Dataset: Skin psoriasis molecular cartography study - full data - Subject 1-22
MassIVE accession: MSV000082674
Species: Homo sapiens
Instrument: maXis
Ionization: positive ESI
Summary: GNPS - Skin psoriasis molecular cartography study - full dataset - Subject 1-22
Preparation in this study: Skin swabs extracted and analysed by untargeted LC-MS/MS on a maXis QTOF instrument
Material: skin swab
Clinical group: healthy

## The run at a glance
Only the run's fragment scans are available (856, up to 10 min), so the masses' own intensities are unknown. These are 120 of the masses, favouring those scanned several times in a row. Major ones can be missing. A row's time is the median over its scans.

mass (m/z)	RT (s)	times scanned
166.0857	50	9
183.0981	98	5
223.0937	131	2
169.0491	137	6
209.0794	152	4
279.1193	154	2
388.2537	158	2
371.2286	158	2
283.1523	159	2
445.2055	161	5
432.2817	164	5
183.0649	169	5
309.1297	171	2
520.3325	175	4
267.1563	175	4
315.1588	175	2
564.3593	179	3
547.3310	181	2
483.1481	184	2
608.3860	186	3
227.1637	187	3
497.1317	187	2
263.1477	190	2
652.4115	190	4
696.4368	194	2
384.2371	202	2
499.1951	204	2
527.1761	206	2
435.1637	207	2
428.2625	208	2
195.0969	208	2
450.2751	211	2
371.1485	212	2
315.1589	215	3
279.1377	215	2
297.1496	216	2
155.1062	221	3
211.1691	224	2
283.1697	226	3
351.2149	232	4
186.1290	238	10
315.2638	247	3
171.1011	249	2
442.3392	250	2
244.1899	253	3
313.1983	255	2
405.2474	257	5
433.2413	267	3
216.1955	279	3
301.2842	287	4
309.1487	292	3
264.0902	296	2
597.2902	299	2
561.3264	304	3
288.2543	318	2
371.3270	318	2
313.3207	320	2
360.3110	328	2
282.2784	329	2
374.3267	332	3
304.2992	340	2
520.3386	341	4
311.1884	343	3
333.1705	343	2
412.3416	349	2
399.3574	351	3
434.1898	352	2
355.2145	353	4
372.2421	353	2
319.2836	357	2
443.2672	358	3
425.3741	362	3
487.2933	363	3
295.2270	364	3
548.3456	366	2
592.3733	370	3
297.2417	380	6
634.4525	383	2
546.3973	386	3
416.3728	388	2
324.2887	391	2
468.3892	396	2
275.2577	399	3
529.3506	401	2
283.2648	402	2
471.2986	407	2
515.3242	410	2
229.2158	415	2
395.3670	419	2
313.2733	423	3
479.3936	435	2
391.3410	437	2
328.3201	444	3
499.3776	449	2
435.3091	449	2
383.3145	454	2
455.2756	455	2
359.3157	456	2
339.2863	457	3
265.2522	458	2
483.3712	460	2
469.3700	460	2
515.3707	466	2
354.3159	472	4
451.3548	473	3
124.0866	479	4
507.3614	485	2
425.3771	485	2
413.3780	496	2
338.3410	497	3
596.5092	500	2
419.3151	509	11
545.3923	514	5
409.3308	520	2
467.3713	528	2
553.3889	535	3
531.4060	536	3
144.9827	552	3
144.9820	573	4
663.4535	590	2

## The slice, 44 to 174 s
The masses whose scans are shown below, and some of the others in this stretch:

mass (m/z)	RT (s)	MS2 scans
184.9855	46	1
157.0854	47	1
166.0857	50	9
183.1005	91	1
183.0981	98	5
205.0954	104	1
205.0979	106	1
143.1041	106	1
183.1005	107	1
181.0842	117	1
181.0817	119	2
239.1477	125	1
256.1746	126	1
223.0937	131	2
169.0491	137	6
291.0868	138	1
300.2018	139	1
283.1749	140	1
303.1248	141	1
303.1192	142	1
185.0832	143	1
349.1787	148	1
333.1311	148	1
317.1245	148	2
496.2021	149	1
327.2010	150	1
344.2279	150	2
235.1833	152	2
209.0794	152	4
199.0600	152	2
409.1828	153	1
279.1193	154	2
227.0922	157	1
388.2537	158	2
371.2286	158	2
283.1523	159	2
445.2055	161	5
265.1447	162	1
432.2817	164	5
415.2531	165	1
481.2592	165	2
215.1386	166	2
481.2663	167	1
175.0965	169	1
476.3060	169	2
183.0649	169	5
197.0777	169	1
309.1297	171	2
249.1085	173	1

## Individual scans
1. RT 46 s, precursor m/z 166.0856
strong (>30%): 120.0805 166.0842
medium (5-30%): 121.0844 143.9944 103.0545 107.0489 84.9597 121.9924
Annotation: Neutral losses: CH2O2 to 120.0805. Candidate ion formulas, none certain: C9H12NO2+, score 0.61. The first would be C9H11NO2 as [M+H]+. Assuming C9H12NO2+: fragment formulas: 120.0805 C8H10N+, 107.0489 C7H7O+, 103.0545 C8H7+. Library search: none.

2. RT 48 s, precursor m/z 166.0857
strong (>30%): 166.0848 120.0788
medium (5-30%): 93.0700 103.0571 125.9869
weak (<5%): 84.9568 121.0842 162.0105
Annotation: Ion formula probably C9H12NO2+. A better scan would help confirm this.

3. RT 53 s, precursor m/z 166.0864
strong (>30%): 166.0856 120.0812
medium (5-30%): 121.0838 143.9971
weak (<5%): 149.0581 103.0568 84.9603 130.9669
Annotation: [M+H]+ of C9H11NO2, probably Phenylalanine, NC(Cc1ccccc1)C(=O)O. A better scan would help confirm this. (p = 0.72).
Peak formulas, by exact mass: m/z 166.0856 C9H12NO2+ precursor; m/z 120.0812 C8H10N+ phenylalanine immonium
Structure candidates for C9H11NO2 [M+H]+, most likely first: Phenylalanine, NC(Cc1ccccc1)C(=O)O 0.72; other 0.28

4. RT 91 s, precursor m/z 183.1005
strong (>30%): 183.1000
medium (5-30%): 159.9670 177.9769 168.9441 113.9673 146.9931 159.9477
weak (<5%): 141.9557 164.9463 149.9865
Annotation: Ion formula probably C10H15O3+. A better scan would help confirm this.

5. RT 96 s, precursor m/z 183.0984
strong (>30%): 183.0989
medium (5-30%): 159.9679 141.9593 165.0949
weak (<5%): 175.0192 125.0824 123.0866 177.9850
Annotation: Ion formula probably C6H11N6O+. A better scan would help confirm this.

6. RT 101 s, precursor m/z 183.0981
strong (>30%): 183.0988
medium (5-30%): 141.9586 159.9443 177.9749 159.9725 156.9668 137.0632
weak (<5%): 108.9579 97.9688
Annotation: Ion formula probably C6H11N6O+. A better scan would help confirm this.

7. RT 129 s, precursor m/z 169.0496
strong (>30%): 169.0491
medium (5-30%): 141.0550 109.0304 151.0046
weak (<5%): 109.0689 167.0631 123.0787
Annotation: C8H9O4+; most likely C8H8O4 as [M+H]+. No structure assigned.

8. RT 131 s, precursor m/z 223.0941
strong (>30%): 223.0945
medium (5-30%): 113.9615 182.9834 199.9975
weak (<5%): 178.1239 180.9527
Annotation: Ion formula probably C10H16NaO4+. A better scan would help confirm this.

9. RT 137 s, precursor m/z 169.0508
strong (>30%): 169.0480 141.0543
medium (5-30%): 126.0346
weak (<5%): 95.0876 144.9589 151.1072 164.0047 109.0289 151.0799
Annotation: C8H9O4+; most likely C8H8O4 as [M+H]+. No structure assigned. A better scan would help confirm this. (p = 0.83).
Peak formulas, by exact mass: m/z 169.0480 C8H9O4+ precursor; m/z 141.0543 C7H9O3+ (loss of CO); m/z 109.0289 C6H5O2+ (loss of C2H4O2)
Structure candidates for C8H8O4 [M+H]+, most likely first: 2,6-Dimethoxyquinone, COC1=CC(=O)C=C(OC)C1=O 0.19; 3-methoxy-6-methylcyclohex-5-ene-1,2,4-trione, COC1C(=O)C=C(C)C(=O)C1=O 0.03; other 0.78

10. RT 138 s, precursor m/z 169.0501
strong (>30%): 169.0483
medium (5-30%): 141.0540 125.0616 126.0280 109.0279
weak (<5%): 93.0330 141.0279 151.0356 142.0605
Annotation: C8H9O4+; most likely C8H8O4 as [M+H]+. No structure assigned. (p = 0.86).
Peak formulas, by exact mass: m/z 169.0483 C8H9O4+ precursor; m/z 141.0540 C7H9O3+ (loss of CO); m/z 109.0279 C6H5O2+ (loss of C2H4O2); m/z 93.0330 C6H5O+ (loss of C2H4O3)
Structure candidates for C8H8O4 [M+H]+, most likely first: 2,6-Dimethoxyquinone, COC1=CC(=O)C=C(OC)C1=O 0.23; 3-methoxy-6-methylcyclohex-5-ene-1,2,4-trione, COC1C(=O)C=C(C)C(=O)C1=O 0.04; other 0.73

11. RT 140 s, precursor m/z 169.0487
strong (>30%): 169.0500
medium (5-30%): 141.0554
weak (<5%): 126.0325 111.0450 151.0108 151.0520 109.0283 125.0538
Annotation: C8H9O4+; most likely C8H8O4 as [M+H]+. No structure assigned. (p = 0.81).
Peak formulas, by exact mass: m/z 169.0500 C8H9O4+ precursor; m/z 141.0554 C7H9O3+ (loss of CO); m/z 111.0450 C6H7O2+ (loss of C2H2O2); m/z 109.0283 C6H5O2+ (loss of C2H4O2)

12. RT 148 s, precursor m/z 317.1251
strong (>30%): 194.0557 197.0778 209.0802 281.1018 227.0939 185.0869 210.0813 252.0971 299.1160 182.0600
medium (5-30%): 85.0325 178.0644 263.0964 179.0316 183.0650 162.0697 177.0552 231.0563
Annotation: Ion formula probably C14H21O8+. A better scan would help confirm this. Much of the strong signal is not assigned to this ion.

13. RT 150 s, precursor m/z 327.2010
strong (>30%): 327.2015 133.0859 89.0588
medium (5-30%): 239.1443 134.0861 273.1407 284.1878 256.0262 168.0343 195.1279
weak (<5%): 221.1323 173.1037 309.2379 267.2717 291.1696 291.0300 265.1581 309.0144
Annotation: [M+H]+ of C14H30O8, probably heptaethylene glycol, OCCOCCOCCOCCOCCOCCOCCO. (p = 0.84).
Peak formulas, by exact mass: m/z 327.2015 C14H31O8+ precursor; m/z 133.0859 C6H13O3+ (*CCOCCOCCO); m/z 89.0588 C4H9O2+ (*CCOCCO)
Structure candidates for C14H30O8 [M+H]+, most likely first: heptaethylene glycol, OCCOCCOCCOCCOCCOCCOCCO 0.84; CCOC(O)COCCOCCOCCOCCOCCO 0.03; other 0.13

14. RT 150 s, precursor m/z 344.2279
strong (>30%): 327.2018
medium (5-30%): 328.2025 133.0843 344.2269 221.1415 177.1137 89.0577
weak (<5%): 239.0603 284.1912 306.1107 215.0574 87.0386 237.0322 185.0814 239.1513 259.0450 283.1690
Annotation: Appears at about the same time as scan 13, and together they fit one molecule, C14H30O8, as [M+H]+ there and [M+NH4]+ here. So this ion is probably C14H34NO8+.
Peak formulas, by exact mass: m/z 344.2269 C14H34NO8+ precursor; m/z 327.2018 C14H31O8+ (loss of NH3)

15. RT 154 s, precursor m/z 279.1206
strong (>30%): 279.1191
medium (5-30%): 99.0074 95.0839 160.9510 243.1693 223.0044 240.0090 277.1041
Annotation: Ion formula probably C13H20NaO5+. Another ion of the same compound would help confirm this.

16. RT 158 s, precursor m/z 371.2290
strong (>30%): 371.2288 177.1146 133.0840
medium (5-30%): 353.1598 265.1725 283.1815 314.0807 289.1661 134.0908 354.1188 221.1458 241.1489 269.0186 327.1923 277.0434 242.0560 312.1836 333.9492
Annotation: Ion formula C16H35O9+; adduct and structure open. A better scan would help confirm this. Much of the strong signal is not assigned to this ion.

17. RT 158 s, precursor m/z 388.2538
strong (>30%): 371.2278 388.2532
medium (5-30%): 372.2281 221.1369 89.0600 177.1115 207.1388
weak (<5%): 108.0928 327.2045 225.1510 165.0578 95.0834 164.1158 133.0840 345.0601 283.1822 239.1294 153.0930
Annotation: [M+NH4]+ of C16H34O9, probably Octaethylene glycol, OCCOCCOCCOCCOCCOCCOCCOCCO. (p = 0.85). Class: Organooxygen compounds. A better scan would help confirm this.
Peak formulas, by exact mass: m/z 388.2532 C16H38NO9+ precursor; m/z 371.2278 C16H35O9+ (loss of NH3); m/z 207.1388 C13H19O2+; m/z 177.1115 C8H17O4+ (*CCOCCOCCOCCO); m/z 89.0600 C4H9O2+ (*CCOCCO)
Structure candidates for C16H34O9 [M+NH4]+, most likely first: Octaethylene glycol, OCCOCCOCCOCCOCCOCCOCCOCCO 0.85; other 0.15

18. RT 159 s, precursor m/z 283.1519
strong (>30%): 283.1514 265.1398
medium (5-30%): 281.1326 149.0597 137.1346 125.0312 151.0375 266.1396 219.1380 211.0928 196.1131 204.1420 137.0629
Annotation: Ion formula probably C15H23O5+. A better scan would help confirm this.

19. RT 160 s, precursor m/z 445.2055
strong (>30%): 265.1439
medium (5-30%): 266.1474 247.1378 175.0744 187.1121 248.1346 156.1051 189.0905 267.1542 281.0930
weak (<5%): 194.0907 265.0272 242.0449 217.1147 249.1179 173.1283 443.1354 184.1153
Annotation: C21H33O10+; most likely C21H32O10 as [M+H]+. No structure assigned. A better scan would help confirm this. (p = 0.81).
Peak formulas, by exact mass: m/z 265.1439 C15H21O4+ (loss of C6H12O6); m/z 189.0905 C12H13O2+; m/z 187.1121 C13H15O+; m/z 175.0744 C11H11O2+
Structure candidates for C21H32O10 [M+H]+, most likely first: dihydrophaseic acid 4-O-glucoside, CC(C=CC1(O)C2(C)COC1(C)CC(OC1OC(CO)C(O)C(O)C1O)C2)=CC(=O)O 0.38; other 0.62

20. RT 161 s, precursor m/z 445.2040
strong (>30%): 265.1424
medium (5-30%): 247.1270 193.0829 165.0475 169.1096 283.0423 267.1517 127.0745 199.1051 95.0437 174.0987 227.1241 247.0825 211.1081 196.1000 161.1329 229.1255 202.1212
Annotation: [M+H]+ of C21H32O10; a weak lead is dihydrophaseic acid 4-O-glucoside, CC(C=CC1(O)C2(C)COC1(C)CC(OC1OC(CO)C(O)C(O)C1O)C2)=CC(=O)O or something close to it. A better scan would help confirm this. (p = 0.54).
Peak formulas, by exact mass: m/z 265.1424 C15H21O4+ (loss of C6H12O6); m/z 247.0825 C10H15O7+ (loss of C11H18O3); m/z 161.1329 C12H17+; m/z 127.0745 C7H11O2+
Structure candidates for C21H32O10 [M+H]+, most likely first: dihydrophaseic acid 4-O-glucoside, CC(C=CC1(O)C2(C)COC1(C)CC(OC1OC(CO)C(O)C(O)C1O)C2)=CC(=O)O 0.40; other 0.60

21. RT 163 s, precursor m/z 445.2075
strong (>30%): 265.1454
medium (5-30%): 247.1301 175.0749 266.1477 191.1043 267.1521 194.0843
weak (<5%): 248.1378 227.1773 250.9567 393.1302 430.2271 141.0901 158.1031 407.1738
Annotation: Ion formula C21H33O10+; adduct and structure open. A better scan would help confirm this.

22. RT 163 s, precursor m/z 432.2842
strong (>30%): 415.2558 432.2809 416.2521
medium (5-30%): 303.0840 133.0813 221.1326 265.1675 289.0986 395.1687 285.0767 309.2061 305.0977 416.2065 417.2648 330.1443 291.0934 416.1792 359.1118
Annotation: Neutral losses: NH3 to 415.2558. Candidate ion formulas, none certain: C24H38N3O4+, score 0.62. Assuming C24H38N3O4+: assigned ions: 416.2521 C23H34N3O4+, 415.2558 C24H35N2O4+, 309.2061 C18H29O4+, 221.1326 C17H17+. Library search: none.

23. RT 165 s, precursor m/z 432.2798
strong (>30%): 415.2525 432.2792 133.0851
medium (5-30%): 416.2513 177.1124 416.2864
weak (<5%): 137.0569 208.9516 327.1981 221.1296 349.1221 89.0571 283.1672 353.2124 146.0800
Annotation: [M+NH4]+ of C18H38O10, probably Nonaethylene glycol, OCCOCCOCCOCCOCCOCCOCCOCCOCCO. (p = 0.83). Class: Organooxygen compounds.
Peak formulas, by exact mass: m/z 432.2792 C18H42NO10+ precursor; m/z 416.2513 C17H38NO10+ (loss of CH4); m/z 415.2525 C18H39O10+ (loss of NH3); m/z 177.1124 C8H17O4+ (*CCOCCOCCOCCO); m/z 133.0851 C6H13O3+ (*CCOCCOCCO)
Structure candidates for C18H38O10 [M+NH4]+, most likely first: Nonaethylene glycol, OCCOCCOCCOCCOCCOCCOCCOCCOCCO 0.83; other 0.17

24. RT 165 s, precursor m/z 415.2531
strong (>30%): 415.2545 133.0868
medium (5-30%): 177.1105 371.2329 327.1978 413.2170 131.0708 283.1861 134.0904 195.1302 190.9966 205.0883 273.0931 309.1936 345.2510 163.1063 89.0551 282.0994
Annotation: Appears at about the same time as scan 23, and together they fit one molecule, C18H38O10, as [M+NH4]+ there and [M+H]+ here. [M+H]+ of C18H38O10, probably Nonaethylene glycol, OCCOCCOCCOCCOCCOCCOCCOCCOCCO.

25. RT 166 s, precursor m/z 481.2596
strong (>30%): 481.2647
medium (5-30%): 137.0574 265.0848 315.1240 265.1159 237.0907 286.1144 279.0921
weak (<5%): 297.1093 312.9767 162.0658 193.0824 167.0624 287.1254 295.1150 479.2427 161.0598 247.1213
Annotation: Ion formula probably C20H42NaO11+. Another ion of the same compound would help confirm this.

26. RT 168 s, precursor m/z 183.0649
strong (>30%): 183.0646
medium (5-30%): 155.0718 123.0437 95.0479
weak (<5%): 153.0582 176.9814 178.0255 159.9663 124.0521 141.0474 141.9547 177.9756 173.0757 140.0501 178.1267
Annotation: [M+H]+ of C9H10O4, probably Syringaldehyde, COc1cc(C=O)cc(OC)c1O.

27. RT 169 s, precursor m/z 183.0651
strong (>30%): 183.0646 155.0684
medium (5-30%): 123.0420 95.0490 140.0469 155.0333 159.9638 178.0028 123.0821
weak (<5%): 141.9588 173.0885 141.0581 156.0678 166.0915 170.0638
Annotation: Ion formula C9H11O4+; adduct and structure open. A better scan would help confirm this.

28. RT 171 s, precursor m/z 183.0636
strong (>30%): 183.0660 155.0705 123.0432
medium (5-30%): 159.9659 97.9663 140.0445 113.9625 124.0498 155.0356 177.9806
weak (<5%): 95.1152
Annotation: Tentatively Syringaldehyde, COc1cc(C=O)cc(OC)c1O (C9H10O4, [M+H]+). A better scan would help confirm this. (p = 0.52).
Peak formulas, by exact mass: m/z 183.0660 C9H11O4+ precursor; m/z 155.0705 C8H11O3+ (loss of CO); m/z 123.0432 C7H7O2+ (loss of C2H4O2)
Structure candidates for C9H10O4 [M+H]+, most likely first: Syringaldehyde, COc1cc(C=O)cc(OC)c1O 0.52; other 0.48

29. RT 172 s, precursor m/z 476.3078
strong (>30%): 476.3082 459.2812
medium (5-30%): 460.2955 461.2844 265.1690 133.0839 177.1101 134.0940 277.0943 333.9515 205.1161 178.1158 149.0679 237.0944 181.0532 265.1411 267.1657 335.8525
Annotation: [M+NH4]+ of C20H42O11, probably decaethylene glycol, OCCOCCOCCOCCOCCOCCOCCOCCOCCOCCO. A better scan would help confirm this. (p = 0.78).
Peak formulas, by exact mass: m/z 476.3082 C20H46NO11+ precursor; m/z 459.2812 C20H43O11+ (loss of NH3)
Structure candidates for C20H42O11 [M+NH4]+, most likely first: decaethylene glycol, OCCOCCOCCOCCOCCOCCOCCOCCOCCOCCO 0.78; other 0.22

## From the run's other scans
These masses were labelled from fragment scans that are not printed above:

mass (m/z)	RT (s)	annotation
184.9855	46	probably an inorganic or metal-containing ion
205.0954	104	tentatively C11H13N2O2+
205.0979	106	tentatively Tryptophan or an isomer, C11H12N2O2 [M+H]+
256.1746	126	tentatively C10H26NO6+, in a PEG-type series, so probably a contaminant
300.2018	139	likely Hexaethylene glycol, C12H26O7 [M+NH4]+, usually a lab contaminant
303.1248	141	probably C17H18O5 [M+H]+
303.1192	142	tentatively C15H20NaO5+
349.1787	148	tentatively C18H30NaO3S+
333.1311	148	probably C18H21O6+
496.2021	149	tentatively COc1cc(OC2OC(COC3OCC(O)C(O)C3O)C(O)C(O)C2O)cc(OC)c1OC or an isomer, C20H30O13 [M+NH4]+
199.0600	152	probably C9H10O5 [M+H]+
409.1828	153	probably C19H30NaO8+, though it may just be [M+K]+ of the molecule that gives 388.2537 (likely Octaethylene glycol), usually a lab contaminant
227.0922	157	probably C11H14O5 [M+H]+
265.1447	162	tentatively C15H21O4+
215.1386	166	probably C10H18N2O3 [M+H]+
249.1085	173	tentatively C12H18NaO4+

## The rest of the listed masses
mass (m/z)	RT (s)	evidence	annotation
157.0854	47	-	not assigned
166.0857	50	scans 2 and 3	likely Phenylalanine, C9H11NO2 [M+H]+
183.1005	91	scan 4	tentatively C10H15O3+
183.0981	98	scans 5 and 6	tentatively C6H11N6O+
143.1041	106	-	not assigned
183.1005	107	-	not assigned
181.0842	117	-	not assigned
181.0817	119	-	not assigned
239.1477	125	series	likely an ethoxylated polymer, in a series 44.026 Da apart in neutral mass
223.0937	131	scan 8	tentatively C10H16NaO4+
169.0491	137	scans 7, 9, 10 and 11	probably C8H8O4 [M+H]+
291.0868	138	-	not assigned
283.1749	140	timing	probably [M+H]+ of the molecule that gives 300.2018 (likely Hexaethylene glycol), usually a lab contaminant
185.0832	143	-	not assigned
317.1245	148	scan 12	tentatively C14H21O8+ (the spectrum may be mixed)
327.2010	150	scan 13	likely heptaethylene glycol, C14H30O8 [M+H]+, usually a lab contaminant
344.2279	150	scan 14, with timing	probably [M+NH4]+ of the molecule that gives 327.2010 (likely heptaethylene glycol), usually a lab contaminant
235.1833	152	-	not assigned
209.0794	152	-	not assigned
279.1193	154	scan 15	tentatively C13H20NaO5+
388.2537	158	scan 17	likely Octaethylene glycol, C16H34O9 [M+NH4]+, usually a lab contaminant
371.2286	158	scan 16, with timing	probably [M+H]+ of the molecule that gives 388.2537 (likely Octaethylene glycol), usually a lab contaminant
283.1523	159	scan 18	tentatively C15H23O5+
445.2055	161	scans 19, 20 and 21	tentatively dihydrophaseic acid 4-O-glucoside or an isomer, C21H32O10 [M+H]+
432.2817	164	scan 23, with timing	probably [M+NH4]+ of the molecule that gives 415.2531 (likely Nonaethylene glycol), usually a lab contaminant
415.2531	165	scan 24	likely Nonaethylene glycol, C18H38O10 [M+H]+, usually a lab contaminant
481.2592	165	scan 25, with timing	probably [M+Na]+ of the molecule that gives 476.3060 (likely decaethylene glycol), usually a lab contaminant
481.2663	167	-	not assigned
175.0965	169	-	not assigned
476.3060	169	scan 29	likely decaethylene glycol, C20H42O11 [M+NH4]+, usually a lab contaminant
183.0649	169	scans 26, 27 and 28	likely Syringaldehyde, C9H10O4 [M+H]+
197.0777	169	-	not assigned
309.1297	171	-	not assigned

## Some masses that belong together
- At 139 s, 2 masses probably come from one molecule, likely Hexaethylene glycol (C12H26O7), usually a lab contaminant: 300.2018 [M+NH4]+ and 283.1749 [M+H]+.
- At 150 s, 2 masses probably come from one molecule, likely heptaethylene glycol (C14H30O8), usually a lab contaminant: 327.2010 [M+H]+ and 344.2279 [M+NH4]+.
- At 158 s, 2 masses probably come from one molecule, likely Octaethylene glycol (C16H34O9), usually a lab contaminant: 388.2537 [M+NH4]+ and 371.2286 [M+H]+.
- At 165 s, 2 masses probably come from one molecule, likely Nonaethylene glycol (C18H38O10), usually a lab contaminant: 415.2531 [M+H]+ and 432.2817 [M+NH4]+.
- At 169 s, 2 masses probably come from one molecule, likely decaethylene glycol (C20H42O11), usually a lab contaminant: 476.3060 [M+NH4]+ and 481.2592 [M+Na]+.